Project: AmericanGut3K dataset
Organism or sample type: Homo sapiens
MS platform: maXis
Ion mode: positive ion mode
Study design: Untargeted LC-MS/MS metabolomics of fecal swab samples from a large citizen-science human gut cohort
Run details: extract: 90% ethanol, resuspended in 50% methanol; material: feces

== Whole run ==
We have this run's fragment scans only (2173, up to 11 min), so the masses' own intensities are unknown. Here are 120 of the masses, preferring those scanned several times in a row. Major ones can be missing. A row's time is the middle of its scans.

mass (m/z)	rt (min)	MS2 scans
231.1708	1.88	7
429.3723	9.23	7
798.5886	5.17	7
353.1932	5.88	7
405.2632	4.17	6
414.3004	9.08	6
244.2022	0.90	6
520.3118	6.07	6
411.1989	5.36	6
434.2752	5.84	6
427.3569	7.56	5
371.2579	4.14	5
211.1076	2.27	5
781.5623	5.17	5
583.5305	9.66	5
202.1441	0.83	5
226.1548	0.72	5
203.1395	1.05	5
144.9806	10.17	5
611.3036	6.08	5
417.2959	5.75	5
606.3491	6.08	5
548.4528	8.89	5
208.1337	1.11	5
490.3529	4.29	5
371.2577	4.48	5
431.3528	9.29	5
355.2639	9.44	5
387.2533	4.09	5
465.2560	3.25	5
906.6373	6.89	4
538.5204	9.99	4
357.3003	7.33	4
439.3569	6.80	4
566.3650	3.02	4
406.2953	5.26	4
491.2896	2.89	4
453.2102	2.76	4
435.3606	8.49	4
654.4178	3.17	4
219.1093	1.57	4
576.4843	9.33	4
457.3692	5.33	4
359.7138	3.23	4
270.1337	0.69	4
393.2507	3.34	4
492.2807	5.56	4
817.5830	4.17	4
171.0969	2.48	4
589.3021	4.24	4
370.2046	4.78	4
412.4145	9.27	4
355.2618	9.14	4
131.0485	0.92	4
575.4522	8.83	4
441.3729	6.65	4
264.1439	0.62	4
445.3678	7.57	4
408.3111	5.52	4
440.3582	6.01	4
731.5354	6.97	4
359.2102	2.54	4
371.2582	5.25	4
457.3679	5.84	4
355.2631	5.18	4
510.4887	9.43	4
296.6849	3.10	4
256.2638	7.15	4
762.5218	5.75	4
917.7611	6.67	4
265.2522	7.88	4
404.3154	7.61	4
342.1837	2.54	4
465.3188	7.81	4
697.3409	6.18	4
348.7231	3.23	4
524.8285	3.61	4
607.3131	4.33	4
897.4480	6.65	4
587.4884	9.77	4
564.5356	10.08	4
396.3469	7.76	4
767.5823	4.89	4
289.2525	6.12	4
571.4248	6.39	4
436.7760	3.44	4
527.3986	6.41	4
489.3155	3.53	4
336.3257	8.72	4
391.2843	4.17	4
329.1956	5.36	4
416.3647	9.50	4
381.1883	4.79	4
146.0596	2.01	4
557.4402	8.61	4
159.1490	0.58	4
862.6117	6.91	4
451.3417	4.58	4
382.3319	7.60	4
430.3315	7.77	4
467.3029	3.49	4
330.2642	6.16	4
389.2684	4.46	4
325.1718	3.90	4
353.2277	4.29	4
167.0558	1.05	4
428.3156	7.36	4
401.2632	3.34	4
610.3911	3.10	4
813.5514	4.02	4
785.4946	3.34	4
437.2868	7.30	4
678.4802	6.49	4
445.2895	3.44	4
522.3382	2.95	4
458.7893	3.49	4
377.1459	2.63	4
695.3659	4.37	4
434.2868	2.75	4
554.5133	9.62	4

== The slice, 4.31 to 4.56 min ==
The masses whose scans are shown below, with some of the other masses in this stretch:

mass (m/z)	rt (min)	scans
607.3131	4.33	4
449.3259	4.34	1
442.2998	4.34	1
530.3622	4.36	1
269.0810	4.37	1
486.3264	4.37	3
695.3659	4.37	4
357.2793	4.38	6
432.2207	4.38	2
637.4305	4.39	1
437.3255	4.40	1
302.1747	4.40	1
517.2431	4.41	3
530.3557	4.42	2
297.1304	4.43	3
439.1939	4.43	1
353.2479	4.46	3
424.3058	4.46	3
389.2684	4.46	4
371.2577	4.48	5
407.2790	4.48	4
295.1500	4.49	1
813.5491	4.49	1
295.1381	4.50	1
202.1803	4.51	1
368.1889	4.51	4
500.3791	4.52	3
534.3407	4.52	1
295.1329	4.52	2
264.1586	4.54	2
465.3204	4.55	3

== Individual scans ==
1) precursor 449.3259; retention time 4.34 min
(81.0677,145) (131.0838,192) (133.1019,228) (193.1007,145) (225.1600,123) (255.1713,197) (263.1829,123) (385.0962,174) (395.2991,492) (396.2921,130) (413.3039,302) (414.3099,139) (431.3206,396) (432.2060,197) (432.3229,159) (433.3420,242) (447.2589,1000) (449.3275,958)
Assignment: Tentative composition C27H45O5+.

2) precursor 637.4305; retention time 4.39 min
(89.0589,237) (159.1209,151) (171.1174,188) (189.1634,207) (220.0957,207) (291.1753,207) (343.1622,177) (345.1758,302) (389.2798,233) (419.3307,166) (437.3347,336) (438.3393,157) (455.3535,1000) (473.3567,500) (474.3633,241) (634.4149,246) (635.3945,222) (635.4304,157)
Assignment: Small ions: 89.0589 C4H9O2+. Often a marker: 89.0589 (polyethylene glycol unit); isomers are possible.

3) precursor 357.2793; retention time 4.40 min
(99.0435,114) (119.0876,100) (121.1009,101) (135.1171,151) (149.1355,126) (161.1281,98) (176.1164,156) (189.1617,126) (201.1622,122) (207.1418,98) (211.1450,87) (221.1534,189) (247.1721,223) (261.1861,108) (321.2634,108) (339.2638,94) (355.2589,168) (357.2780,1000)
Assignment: Tentative composition C24H37O2+.

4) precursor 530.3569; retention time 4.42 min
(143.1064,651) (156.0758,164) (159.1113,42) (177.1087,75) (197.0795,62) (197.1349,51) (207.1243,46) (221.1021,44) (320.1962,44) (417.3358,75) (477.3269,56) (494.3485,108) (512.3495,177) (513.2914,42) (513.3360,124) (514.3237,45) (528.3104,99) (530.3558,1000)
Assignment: Small ions: 156.0758 C6H10N3O2+, 143.1064 C8H15O2+.

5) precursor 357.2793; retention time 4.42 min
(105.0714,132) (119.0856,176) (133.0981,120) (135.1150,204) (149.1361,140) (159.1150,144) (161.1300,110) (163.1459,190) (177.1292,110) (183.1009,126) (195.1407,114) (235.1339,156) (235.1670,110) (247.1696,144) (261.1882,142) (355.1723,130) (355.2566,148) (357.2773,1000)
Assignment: Tentative composition C24H37O2+. Some main peaks are unassigned, so the spectrum may be mixed.

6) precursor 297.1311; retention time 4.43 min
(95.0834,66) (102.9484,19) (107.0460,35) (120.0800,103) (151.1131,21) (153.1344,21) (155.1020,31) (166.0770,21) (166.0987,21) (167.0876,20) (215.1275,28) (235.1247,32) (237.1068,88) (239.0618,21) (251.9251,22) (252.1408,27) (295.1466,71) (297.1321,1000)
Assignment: Small ions: 120.0800 C8H10N+. Often a marker: 120.0800 (phenylalanine immonium); isomers are possible.

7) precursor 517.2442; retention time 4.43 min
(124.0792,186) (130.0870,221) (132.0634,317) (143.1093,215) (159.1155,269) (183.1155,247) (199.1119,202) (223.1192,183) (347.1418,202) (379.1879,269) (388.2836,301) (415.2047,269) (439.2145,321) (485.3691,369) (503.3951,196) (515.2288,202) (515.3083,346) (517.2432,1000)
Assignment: Composition C28H37O9+; not identified further. This scan alone may not settle the call. Some main peaks are unassigned, so the spectrum may be mixed.

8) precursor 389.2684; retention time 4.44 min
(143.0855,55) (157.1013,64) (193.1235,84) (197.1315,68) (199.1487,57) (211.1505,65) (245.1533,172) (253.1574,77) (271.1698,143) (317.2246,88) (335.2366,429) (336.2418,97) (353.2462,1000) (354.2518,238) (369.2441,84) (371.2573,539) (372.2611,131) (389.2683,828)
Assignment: Composition C24H37O4+; not identified further.
Peaks:
  m/z 143.0855 C11H11+
  m/z 157.1013 C12H13+
  m/z 197.1315 C15H17+
  m/z 245.1533 C16H21O2+
  m/z 317.2246 C24H29+
  m/z 335.2366 C24H31O+ (loss of 3 H2O)
  m/z 353.2462 C24H33O2+ (loss of 2 H2O)
  m/z 371.2573 C24H35O3+ (loss of H2O)
  m/z 389.2683 C24H37O4+ (precursor)

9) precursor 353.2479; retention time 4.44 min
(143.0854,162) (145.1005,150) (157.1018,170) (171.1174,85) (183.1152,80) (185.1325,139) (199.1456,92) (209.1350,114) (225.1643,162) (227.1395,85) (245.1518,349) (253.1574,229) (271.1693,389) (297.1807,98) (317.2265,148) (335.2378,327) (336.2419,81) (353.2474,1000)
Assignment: Composition C24H33O2+; not identified further. May be an in-source fragment.

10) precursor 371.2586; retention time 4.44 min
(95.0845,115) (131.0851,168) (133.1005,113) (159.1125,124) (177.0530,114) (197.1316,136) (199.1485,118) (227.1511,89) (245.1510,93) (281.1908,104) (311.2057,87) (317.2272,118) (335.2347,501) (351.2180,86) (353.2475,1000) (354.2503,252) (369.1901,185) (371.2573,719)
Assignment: Composition C24H35O3+; not identified further.
Peaks:
  m/z 95.0845 C7H11+
  m/z 131.0851 C10H11+
  m/z 133.1005 C10H13+
  m/z 197.1316 C15H17+
  m/z 199.1485 C15H19+
  m/z 335.2347 C24H31O+ (loss of 2 H2O)
  m/z 353.2475 C24H33O2+ (loss of H2O)
  m/z 371.2573 C24H35O3+ (precursor)

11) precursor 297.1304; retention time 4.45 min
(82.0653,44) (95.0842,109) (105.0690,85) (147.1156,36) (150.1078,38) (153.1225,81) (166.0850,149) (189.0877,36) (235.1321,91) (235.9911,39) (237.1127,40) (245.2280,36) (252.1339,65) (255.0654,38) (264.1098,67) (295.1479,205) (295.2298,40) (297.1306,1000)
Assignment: Composition C13H22NaO6+; not identified further. This scan alone may not settle the call.

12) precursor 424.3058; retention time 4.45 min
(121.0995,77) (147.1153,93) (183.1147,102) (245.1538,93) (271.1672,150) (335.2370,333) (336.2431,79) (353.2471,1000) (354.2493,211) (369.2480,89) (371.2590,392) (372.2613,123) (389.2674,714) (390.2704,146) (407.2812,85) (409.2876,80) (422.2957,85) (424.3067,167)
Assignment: [M+NH4]+ of C24H38O5; best candidate, uncertain: 3-Dehydrocholic acid, CC(CCC(=O)O)C1CCC2C3C(O)CC4CC(=O)CCC4(C)C3CC(O)C12C. This scan alone may not settle the call.
Peaks:
  m/z 335.2370 C24H31O+
  m/z 353.2471 C24H33O2+
  m/z 389.2674 C24H37O4+ (loss of H2O + NH3)
  m/z 424.3067 C24H42NO5+ (precursor)
Possible structures for C24H38O5 [M+NH4]+ (probability):
  3-Dehydrocholic acid, CC(CCC(=O)O)C1CCC2C3C(O)CC4CC(=O)CCC4(C)C3CC(O)C12C (56%)
  3alpha,9alpha-Dihydroxy-11-oxo-5beta-cholan-24-oic Acid, CC(CCC(=O)O)C1CCC2C3CCC4CC(O)CCC4(C)C3(O)C(=O)CC12C (5%)
  CC(CCC(=O)O)C1CCC2C3CCC4CC(O)CC(=O)C4(C)C3CC(O)C12C (3%)
  other (36%)

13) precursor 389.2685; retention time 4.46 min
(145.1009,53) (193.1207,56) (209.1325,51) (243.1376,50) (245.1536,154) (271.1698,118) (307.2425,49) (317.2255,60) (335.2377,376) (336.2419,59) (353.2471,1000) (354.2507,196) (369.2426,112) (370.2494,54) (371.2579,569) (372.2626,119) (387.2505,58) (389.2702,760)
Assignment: Comes out with scan 12, and together they fit one molecule, C24H38O5, as [M+NH4]+ there and [M+H-H2O]+ here. From this scan alone: Mass differences fit H2O to 371.2579, 2 H2O to 353.2471. Small ions: 145.1009 C11H13+.

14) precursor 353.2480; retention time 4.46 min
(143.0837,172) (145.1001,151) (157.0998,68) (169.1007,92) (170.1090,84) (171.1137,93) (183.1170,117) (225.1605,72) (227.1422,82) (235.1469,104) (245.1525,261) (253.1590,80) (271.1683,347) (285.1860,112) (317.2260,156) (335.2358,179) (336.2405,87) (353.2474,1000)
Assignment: Composition C24H33O2+; not identified further. May be an in-source fragment.
Peaks:
  m/z 145.1001 C11H13+
  m/z 157.0998 C12H13+
  m/z 169.1007 C13H13+
  m/z 170.1090 C13H14+•
  m/z 183.1170 C14H15+
  m/z 227.1422 C16H19O+
  m/z 235.1469 C18H19+
  m/z 245.1525 C16H21O2+
  m/z 253.1590 C18H21O+
  m/z 271.1683 C18H23O2+ (loss of C6H10)
  m/z 317.2260 C24H29+ (loss of 2 H2O)
  m/z 335.2358 C24H31O+ (loss of H2O)
  m/z 353.2474 C24H33O2+ (precursor)

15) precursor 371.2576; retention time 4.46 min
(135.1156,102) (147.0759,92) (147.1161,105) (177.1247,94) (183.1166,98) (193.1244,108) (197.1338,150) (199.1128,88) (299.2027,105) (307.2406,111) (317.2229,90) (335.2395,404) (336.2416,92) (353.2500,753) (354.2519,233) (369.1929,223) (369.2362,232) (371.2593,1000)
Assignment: Comes out with scan 12, and the two masses fit one molecule, C24H38O5, as [M+NH4]+ there and [M+H-2H2O]+ here. That would make the ion C24H35O3+.

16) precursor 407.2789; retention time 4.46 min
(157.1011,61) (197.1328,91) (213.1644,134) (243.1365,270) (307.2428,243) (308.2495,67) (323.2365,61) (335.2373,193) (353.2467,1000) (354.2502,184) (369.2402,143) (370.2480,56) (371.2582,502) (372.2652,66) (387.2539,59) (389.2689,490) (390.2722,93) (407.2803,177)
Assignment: Appears at about the same time as scan 12, and the two masses fit one molecule, C24H38O5, as [M+NH4]+ there and [M+H]+ here. Going by this scan only: Level 3: C24H38O5 | [M+H]+ | 3-alpha-7-beta-12-keto or isomer | CC(CCC(=O)O)C1CCC2C3C(O)CC4CC(O)CCC4(C)C3CC(=O)C12C Alternative with the same formula: 7-Ketodeoxycholic acid (CC(CCC(=O)O)C1CCC2C3C(=O)CC4CC(O)CCC4(C)C3CC(O)C12C).
Peaks:
  m/z 157.1011 C12H13+
  m/z 197.1328 C15H17+
  m/z 335.2373 C24H31O+
  m/z 353.2467 C24H33O2+ (loss of 3 H2O)
  m/z 371.2582 C24H35O3+ (loss of 2 H2O)
  m/z 389.2689 C24H37O4+ (loss of H2O)
  m/z 407.2803 C24H39O5+ (precursor)

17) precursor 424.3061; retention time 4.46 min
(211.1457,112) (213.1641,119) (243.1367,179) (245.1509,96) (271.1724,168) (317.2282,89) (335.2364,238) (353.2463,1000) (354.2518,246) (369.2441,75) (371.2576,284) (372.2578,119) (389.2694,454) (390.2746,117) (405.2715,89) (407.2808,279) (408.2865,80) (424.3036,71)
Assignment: Likely formula C24H38O5 ([M+NH4]+, ion C24H42NO5+).

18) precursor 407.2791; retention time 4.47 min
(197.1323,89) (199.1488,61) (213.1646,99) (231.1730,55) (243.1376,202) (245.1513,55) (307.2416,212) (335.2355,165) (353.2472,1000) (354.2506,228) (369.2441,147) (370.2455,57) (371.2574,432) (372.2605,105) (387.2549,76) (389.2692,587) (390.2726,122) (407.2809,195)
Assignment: Appears at about the same time as scan 12, and the two masses fit one molecule, C24H38O5, as [M+NH4]+ there and [M+H]+ here. Without that clue: Level 3: C24H38O5 | [M+H]+ | 3-alpha-7-beta-12-keto or isomer | C1(O)CC2CC(O)CCC2(C)C2CC(=O)C3(C)C(C(C)CCC(=O)O)CCC3C12 Ambiguous: 7-Ketodeoxycholic acid (CC(CCC(=O)O)C1CCC2C3C(=O)CC4CC(O)CCC4(C)C3CC(O)C12C) fits too.
Peaks:
  m/z 197.1323 C15H17+
  m/z 231.1730 C16H23O+
  m/z 307.2416 C23H31+
  m/z 353.2472 C24H33O2+ (loss of 3 H2O)
  m/z 371.2574 C24H35O3+ (loss of 2 H2O)
  m/z 389.2692 C24H37O4+ (loss of H2O)
  m/z 407.2809 C24H39O5+ (precursor)

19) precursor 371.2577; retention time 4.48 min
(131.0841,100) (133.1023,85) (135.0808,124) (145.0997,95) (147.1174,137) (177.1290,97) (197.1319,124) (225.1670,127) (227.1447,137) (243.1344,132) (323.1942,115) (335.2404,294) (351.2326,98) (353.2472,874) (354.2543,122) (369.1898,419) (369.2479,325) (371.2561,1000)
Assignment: Elutes with scan 12, and the two masses fit one molecule, C24H38O5, as [M+NH4]+ there and [M+H-2H2O]+ here. The ion is then C24H35O3+.

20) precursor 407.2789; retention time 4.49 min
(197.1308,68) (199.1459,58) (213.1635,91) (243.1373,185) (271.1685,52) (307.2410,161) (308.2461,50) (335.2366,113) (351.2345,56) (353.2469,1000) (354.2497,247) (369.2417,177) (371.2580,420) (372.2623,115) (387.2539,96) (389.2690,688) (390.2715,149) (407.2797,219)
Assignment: Comes out with scan 12, and together they fit one molecule, C24H38O5, as [M+NH4]+ there and [M+H]+ here. That would make the ion C24H39O5+.
Peaks:
  m/z 213.1635 C16H21+
  m/z 307.2410 C23H31+
  m/z 335.2366 C24H31O+
  m/z 353.2469 C24H33O2+ (loss of 3 H2O)
  m/z 371.2580 C24H35O3+ (loss of 2 H2O)
  m/z 389.2690 C24H37O4+ (loss of H2O)
  m/z 407.2797 C24H39O5+ (precursor)

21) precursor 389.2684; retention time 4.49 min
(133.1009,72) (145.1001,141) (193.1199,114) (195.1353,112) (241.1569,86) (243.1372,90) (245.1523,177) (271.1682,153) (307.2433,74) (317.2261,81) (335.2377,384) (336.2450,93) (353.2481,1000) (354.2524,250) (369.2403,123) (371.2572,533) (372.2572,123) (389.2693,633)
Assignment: Comes out with scan 12, and the two masses fit one molecule, C24H38O5, as [M+NH4]+ there and [M+H-H2O]+ here. Without that clue: Likely 7-Ketodeoxycholic acid, CC(CCC(=O)O)C1CCC2C3C(=O)CC4CC(O)CCC4(C)C3CC(O)C12C (C24H38O5, [M+H-H2O]+).
Peaks:
  m/z 133.1009 C10H13+
  m/z 145.1001 C11H13+
  m/z 243.1372 C16H19O2+
  m/z 245.1523 C16H21O2+
  m/z 271.1682 C18H23O2+
  m/z 317.2261 C24H29+
  m/z 353.2481 C24H33O2+ (loss of 2 H2O)
  m/z 371.2572 C24H35O3+ (loss of H2O)
  m/z 389.2693 C24H37O4+ (precursor)
Possible structures (probability):
  7-Ketodeoxycholic acid, CC(CCC(=O)O)C1CCC2C3C(=O)CC4CC(O)CCC4(C)C3CC(O)C12C as [M+H-H2O]+ (71%)
  CC(CCC(=O)O)C1CCC2C3=CCC4CC(O)CCC4(C)C3=CC(O)C21C as [M+H]+ (4%)
  other (25%)

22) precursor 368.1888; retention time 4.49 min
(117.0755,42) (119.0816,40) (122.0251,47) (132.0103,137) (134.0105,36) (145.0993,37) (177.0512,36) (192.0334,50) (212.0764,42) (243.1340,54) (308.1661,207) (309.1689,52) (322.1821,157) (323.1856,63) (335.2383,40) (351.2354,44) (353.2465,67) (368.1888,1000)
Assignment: Tentative composition C19H30NO4S+.

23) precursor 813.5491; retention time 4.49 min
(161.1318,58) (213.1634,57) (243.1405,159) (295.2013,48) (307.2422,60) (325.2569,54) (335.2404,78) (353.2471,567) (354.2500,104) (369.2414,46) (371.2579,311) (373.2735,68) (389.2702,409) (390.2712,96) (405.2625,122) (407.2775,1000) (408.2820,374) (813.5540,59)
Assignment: Comes out with scan 21, and together they fit one molecule, C24H38O5, as [M+H-H2O]+ there and [2M+H]+ here. So this ion is probably C48H77O10+.
Peaks:
  m/z 161.1318 C12H17+
  m/z 213.1634 C16H21+
  m/z 307.2422 C23H31+
  m/z 353.2471 C24H33O2+
  m/z 369.2414 C24H33O3+
  m/z 371.2579 C24H35O3+
  m/z 373.2735 C24H37O3+
  m/z 405.2625 C24H37O5+
  m/z 407.2775 C24H39O5+
  m/z 813.5540 C48H77O10+ (precursor)

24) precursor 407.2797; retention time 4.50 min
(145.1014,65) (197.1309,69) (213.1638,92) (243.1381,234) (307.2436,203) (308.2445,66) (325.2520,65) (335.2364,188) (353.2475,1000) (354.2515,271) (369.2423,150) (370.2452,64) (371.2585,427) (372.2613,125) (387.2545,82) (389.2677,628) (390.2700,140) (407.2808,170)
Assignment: Elutes with scan 21, and the two masses fit one molecule, C24H38O5, as [M+H-H2O]+ there and [M+H]+ here. Without that clue: Tentative: 3-alpha-7-beta-12-keto (C24H38O5, [M+H]+), CC(CCC(=O)O)C1CCC2C3C(O)CC4CC(O)CCC4(C)C3CC(=O)C12C, or a close isomer. The isomer 7-Ketodeoxycholic acid (CC(CCC(=O)O)C1CCC2C3C(=O)CC4CC(O)CCC4(C)C3CC(O)C12C) fits about as well.
Peaks:
  m/z 145.1014 C11H13+
  m/z 213.1638 C16H21+
  m/z 325.2520 C23H33O+
  m/z 335.2364 C24H31O+
  m/z 353.2475 C24H33O2+ (loss of 3 H2O)
  m/z 371.2585 C24H35O3+ (loss of 2 H2O)
  m/z 389.2677 C24H37O4+ (loss of H2O)
  m/z 407.2808 C24H39O5+ (precursor)

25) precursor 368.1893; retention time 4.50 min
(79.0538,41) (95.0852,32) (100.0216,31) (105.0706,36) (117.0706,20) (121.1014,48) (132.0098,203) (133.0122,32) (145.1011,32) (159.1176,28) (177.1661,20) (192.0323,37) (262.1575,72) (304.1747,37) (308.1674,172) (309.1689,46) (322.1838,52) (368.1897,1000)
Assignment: Likely formula C19H29NO4S ([M+H]+, ion C19H30NO4S+). This scan alone may not settle the call.
Peaks:
  m/z 79.0538 C6H7+
  m/z 95.0852 C7H11+
  m/z 100.0216 C4H6NS+
  m/z 105.0706 C8H9+
  m/z 121.1014 C9H13+
  m/z 145.1011 C11H13+
  m/z 192.0323 C6H10NO4S+
  m/z 262.1575 C19H20N+
  m/z 308.1674 C17H26NO2S+ (loss of C2H4O2)
  m/z 322.1838 C18H28NO2S+ (loss of CH2O2)
  m/z 368.1897 C19H30NO4S+ (precursor)

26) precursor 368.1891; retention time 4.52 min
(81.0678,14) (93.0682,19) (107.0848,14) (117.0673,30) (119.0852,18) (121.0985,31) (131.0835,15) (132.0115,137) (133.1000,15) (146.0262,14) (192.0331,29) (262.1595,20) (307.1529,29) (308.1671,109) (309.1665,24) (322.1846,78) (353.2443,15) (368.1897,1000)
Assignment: Likely formula C19H29NO4S ([M+H]+, ion C19H30NO4S+). This scan alone may not settle the call.
Peaks:
  m/z 107.0848 C8H11+
  m/z 119.0852 C9H11+
  m/z 132.0115 C4H6NO2S+
  m/z 133.1000 C10H13+
  m/z 146.0262 C5H8NO2S+
  m/z 308.1671 C17H26NO2S+ (loss of C2H4O2)
  m/z 368.1897 C19H30NO4S+ (precursor)

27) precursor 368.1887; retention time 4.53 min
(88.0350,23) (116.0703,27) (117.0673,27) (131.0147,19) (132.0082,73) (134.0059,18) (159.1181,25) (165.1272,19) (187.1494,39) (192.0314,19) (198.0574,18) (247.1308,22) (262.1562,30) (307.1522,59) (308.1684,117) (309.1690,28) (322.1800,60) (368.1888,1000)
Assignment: Tentative composition C19H30NO4S+. This scan alone may not settle the call.

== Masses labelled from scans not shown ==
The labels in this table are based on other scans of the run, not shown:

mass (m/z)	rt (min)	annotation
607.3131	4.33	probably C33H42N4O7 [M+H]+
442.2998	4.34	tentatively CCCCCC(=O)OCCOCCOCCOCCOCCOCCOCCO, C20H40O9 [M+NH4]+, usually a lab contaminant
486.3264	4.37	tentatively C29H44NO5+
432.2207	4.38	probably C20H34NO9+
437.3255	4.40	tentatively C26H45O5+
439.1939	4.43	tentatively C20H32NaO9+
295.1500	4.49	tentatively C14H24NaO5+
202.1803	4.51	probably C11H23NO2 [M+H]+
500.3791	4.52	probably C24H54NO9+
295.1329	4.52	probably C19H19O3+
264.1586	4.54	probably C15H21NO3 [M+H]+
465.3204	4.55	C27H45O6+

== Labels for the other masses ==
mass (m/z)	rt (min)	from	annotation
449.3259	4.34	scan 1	tentatively C27H45O5+
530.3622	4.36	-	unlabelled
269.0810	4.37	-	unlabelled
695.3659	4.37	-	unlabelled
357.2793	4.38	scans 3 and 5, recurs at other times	tentatively C24H37O2+ (perhaps background, or a peak's tail)
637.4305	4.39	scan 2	unlabelled
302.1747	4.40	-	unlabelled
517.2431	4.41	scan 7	probably C28H37O9+ (the spectrum may be mixed)
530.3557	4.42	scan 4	unlabelled
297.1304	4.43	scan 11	probably C13H22NaO6+
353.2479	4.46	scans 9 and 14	probably C24H33O2+
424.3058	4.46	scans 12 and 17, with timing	tentatively 3-Dehydrocholic acid, C24H38O5 [M+NH4]+, though it may just be [M+NH4]+ of the molecule that gives 389.2684 (likely 7-Ketodeoxycholic acid)
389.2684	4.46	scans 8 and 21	likely 7-Ketodeoxycholic acid, C24H38O5 [M+H-H2O]+
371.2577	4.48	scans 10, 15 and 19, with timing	probably [M+H-2H2O]+ of the molecule that gives 389.2684 (likely 7-Ketodeoxycholic acid)
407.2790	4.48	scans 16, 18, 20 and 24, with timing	tentatively 3-alpha-7-beta-12-keto or an isomer, C24H38O5 [M+H]+, though it may just be [M+H]+ of the molecule that gives 389.2684 (likely 7-Ketodeoxycholic acid)
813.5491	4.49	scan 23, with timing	probably [2M+H]+ of the molecule that gives 389.2684 (likely 7-Ketodeoxycholic acid)
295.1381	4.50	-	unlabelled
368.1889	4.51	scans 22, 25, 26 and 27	probably C19H29NO4S [M+H]+
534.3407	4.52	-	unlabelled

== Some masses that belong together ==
- At 4.46 min, 3 masses probably come from one molecule, likely 7-Ketodeoxycholic acid (C24H38O5): 389.2684 [M+H-H2O]+, 371.2577 [M+H-2H2O]+ and 813.5491 [2M+H]+.